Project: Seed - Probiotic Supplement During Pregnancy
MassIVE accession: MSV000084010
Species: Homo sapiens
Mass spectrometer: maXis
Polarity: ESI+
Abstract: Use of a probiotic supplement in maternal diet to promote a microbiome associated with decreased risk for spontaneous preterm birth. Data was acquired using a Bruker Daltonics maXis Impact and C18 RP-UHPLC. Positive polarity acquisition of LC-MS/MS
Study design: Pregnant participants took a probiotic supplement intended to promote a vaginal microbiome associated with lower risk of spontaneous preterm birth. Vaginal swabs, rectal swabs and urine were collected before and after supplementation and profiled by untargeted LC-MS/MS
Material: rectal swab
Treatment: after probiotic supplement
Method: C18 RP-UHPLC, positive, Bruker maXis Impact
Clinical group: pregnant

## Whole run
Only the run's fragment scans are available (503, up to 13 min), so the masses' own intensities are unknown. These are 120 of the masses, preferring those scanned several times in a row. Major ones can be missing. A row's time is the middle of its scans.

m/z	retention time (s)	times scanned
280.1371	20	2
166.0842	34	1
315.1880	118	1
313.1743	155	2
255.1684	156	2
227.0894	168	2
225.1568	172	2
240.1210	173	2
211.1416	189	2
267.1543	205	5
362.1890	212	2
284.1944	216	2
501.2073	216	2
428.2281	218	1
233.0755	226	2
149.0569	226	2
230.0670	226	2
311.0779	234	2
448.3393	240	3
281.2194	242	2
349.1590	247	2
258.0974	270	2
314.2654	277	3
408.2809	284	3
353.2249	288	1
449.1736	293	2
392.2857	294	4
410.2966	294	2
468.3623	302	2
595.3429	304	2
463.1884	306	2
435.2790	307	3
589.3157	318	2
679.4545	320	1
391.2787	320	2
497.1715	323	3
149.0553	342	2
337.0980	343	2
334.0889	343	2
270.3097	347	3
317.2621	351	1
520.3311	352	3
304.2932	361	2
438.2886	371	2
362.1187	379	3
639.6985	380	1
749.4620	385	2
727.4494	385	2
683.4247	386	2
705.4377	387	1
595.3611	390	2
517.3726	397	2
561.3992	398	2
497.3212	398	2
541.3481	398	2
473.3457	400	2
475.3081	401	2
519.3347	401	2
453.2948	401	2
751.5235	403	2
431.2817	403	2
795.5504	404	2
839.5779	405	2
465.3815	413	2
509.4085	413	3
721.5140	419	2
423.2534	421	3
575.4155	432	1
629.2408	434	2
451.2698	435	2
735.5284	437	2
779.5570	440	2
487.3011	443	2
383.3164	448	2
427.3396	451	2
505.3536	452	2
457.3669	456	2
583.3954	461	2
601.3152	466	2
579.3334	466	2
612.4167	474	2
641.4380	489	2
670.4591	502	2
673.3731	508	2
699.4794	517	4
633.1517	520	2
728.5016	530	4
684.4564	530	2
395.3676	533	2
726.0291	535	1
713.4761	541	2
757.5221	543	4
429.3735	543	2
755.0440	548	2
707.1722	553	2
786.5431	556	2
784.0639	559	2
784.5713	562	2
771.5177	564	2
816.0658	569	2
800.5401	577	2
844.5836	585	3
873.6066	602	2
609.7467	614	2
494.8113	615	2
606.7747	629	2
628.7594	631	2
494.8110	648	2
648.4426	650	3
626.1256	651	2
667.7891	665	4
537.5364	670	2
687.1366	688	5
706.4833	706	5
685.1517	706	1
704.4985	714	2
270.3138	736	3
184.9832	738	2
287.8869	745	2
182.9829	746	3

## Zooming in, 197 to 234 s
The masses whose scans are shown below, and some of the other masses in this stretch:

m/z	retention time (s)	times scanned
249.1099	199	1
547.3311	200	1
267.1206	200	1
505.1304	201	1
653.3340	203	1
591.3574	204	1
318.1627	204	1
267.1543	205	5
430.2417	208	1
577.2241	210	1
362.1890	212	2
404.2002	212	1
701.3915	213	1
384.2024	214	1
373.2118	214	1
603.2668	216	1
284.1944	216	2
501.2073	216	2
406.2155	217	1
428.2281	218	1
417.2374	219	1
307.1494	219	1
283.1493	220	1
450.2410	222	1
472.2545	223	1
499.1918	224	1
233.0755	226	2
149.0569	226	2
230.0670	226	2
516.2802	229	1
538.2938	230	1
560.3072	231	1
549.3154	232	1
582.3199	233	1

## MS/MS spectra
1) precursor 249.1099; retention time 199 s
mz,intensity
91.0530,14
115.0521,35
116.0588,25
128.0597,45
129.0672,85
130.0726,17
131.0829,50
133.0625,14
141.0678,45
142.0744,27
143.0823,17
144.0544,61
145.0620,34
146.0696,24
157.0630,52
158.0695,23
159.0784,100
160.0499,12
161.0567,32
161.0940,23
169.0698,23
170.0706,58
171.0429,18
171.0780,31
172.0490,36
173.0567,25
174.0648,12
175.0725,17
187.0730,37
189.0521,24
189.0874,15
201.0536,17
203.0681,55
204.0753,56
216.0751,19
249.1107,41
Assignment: Losses from the precursor: C2H6O to 203.0681, C2H4O2 to 189.0874. Ion formula probably C14H17O4+. A better scan would help confirm this. Much of the strong signal is not assigned to this ion.

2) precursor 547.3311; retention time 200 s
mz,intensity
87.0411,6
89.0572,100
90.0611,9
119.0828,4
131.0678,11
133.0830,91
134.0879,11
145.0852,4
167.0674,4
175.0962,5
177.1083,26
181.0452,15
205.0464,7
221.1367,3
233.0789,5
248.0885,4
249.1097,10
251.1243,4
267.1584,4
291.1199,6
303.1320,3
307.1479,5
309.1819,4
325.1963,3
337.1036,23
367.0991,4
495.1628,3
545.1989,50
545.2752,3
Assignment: Ion formula probably C24H51O13+. A better scan would help confirm this. Much of the strong signal is not assigned to this ion.

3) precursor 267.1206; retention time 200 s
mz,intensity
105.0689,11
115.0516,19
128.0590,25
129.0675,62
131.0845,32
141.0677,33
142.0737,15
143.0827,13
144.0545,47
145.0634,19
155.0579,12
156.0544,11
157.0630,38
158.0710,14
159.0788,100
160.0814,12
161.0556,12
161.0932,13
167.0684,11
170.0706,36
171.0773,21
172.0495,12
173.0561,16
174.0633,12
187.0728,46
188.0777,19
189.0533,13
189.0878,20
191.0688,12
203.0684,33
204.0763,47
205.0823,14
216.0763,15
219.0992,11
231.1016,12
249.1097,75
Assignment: Losses from the precursor: H2O to 249.1097, 2 H2O to 231.1016, C6H10O5 to 105.0689. Ion formula probably C14H19O5+. Another ion of the same compound would help confirm this. Much of the strong signal is not assigned to this ion.

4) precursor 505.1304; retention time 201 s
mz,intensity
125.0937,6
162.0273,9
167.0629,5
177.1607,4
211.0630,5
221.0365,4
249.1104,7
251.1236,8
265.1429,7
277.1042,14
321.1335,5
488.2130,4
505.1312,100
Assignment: Likely formula C22H26O12 ([M+Na]+, ion C22H26NaO12+). Class: Tannins. A better scan would help confirm this.
Structure candidates for C22H26O12 [M+Na]+, most likely first: COc1cc(OC2OC(COC(=O)c3cc(OC)c(O)c(OC)c3)C(O)C(O)C2O)ccc1O: 0.20; 4-Hydroxy-2-methoxyphenol 1-O-(6-O-syringoyl)glucoside, COc1cc(O)ccc1OC1OC(COC(=O)c2cc(OC)c(O)c(OC)c2)C(O)C(O)C1O: 0.18; not listed: 0.62

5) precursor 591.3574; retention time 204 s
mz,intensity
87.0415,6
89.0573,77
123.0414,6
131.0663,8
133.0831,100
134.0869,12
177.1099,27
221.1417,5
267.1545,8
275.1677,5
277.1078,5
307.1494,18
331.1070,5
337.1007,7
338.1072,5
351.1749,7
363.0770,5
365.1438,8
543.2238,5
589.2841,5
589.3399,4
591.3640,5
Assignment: Ion formula probably C26H55O14+. A better scan would help confirm this. Much of the strong signal is not assigned to this ion.

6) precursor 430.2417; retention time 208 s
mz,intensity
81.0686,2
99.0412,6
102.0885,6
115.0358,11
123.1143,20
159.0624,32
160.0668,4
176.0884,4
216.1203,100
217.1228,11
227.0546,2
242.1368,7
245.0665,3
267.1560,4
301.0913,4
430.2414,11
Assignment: Ion formula probably C21H36NO8+. A better scan would help confirm this. Much of the strong signal is not assigned to this ion.

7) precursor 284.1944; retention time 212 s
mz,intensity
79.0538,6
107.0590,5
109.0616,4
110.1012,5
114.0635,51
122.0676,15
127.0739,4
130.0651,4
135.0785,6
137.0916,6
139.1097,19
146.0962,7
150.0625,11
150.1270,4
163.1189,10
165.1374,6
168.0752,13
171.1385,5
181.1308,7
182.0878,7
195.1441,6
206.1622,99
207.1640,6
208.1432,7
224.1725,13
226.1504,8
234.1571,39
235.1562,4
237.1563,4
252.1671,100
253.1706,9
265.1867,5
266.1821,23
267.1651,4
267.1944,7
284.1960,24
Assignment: Losses from the precursor: H2O to 266.1821, CH4O to 252.1671, C2H4O2 to 224.1725. Ion formula probably C14H26N3O3+. A better scan would help confirm this. Much of the strong signal is not assigned to this ion.

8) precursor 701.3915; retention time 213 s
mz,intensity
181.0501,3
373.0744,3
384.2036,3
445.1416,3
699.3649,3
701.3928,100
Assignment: Tentatively HO-PEG15-OH, OCCOCCOCCOCCOCCOCCOCCOCCOCCOCCOCCOCCOCCOCCOCCO (C30H62O16, [M+Na]+). Class: Organooxygen compounds. Another ion of the same compound would help confirm this.

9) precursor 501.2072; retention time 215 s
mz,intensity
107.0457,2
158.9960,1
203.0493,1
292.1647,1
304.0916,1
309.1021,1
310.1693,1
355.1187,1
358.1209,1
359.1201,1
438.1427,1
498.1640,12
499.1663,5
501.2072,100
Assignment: Composition C25H34NaO9+; not identified further. Another ion of the same compound would help confirm this.

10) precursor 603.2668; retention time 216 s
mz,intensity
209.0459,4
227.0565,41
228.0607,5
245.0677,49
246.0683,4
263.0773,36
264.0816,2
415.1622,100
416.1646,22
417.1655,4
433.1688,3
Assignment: Candidate ion formulas, none certain: C28H43O14+, score 0.25. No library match.

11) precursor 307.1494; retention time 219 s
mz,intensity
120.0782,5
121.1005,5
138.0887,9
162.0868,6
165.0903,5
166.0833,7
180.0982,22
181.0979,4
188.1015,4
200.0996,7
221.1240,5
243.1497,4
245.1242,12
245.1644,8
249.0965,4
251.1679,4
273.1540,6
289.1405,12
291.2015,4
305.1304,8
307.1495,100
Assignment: Losses from the precursor: H2O to 289.1405. Ion formula probably C15H24NaO5+. A better scan would help confirm this.

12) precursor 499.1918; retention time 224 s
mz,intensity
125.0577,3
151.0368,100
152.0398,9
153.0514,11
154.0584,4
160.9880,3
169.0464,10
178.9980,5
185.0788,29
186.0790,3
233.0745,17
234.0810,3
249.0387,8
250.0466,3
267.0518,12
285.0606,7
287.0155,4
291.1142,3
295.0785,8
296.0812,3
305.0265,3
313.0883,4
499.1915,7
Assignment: Candidate ion formulas, none certain: C26H31N2O6S+, score 0.10. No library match.

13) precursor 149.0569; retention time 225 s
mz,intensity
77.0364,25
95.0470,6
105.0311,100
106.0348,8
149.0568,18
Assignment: Candidate ion formulas, none certain: C4H9N2O4+, score 0.16. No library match.

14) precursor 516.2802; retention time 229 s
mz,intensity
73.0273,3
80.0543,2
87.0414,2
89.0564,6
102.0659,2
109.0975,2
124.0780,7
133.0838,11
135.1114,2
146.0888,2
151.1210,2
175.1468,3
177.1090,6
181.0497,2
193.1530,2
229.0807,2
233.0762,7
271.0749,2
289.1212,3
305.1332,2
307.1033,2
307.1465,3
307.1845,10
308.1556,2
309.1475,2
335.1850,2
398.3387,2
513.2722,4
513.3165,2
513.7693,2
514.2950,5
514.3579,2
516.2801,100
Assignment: Small ions: 135.1114 C5H15N2O2+, 73.0273 C3H5O2+. No confident formula. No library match.

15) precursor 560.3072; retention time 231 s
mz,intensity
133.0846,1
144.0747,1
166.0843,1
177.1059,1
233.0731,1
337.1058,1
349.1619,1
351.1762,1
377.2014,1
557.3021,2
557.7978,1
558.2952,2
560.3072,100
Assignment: Ion formula probably C27H46NO11+. Another ion of the same compound would help confirm this.

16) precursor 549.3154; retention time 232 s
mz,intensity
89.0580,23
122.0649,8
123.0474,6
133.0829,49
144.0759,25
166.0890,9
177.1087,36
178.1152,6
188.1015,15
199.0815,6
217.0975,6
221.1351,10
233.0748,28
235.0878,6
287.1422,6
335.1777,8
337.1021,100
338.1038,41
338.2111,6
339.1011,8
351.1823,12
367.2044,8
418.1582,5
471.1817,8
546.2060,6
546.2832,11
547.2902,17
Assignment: Ion formula probably C23H49O14+. A better scan would help confirm this.

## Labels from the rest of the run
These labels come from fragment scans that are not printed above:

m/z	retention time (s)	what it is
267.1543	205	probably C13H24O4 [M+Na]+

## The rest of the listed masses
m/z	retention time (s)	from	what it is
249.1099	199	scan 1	tentatively C14H17O4+ (the spectrum may be mixed)
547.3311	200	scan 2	tentatively C24H51O13+ (the spectrum may be mixed)
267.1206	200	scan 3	tentatively C14H19O5+ (the spectrum may be mixed)
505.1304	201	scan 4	probably C22H26O12 [M+Na]+
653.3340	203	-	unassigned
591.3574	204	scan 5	tentatively C26H55O14+ (the spectrum may be mixed)
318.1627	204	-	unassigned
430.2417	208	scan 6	tentatively C21H36NO8+ (the spectrum may be mixed)
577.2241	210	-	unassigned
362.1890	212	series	likely a PEG-type polymer or detergent, one of a series 44.026 Da apart in neutral mass
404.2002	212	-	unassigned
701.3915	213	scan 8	tentatively HO-PEG15-OH, C30H62O16 [M+Na]+, usually a lab contaminant
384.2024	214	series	likely a PEG-type polymer or detergent, one of a series 44.026 Da apart in neutral mass
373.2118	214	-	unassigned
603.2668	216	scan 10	unassigned
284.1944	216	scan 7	tentatively C14H26N3O3+ (the spectrum may be mixed)
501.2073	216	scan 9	probably C25H34NaO9+
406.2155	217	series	likely a PEG-type polymer or detergent, one of a series 44.026 Da apart in neutral mass
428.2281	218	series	likely a PEG-type polymer or detergent, one of a series 44.026 Da apart in neutral mass
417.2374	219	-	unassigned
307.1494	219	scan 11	tentatively C15H24NaO5+
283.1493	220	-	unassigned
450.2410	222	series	likely a PEG-type polymer or detergent, one of a series 44.026 Da apart in neutral mass
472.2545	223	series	likely a PEG-type polymer or detergent, one of a series 44.026 Da apart in neutral mass
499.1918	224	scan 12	unassigned
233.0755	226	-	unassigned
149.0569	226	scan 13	unassigned
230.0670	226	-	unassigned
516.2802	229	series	likely a PEG-type polymer or detergent, one of a series 44.026 Da apart in neutral mass
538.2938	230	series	likely a PEG-type polymer or detergent, one of a series 44.026 Da apart in neutral mass
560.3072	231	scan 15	tentatively C27H46NO11+, in a PEG-type series, so probably a contaminant
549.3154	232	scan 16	tentatively C23H49O14+
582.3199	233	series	likely a PEG-type polymer or detergent, one of a series 44.026 Da apart in neutral mass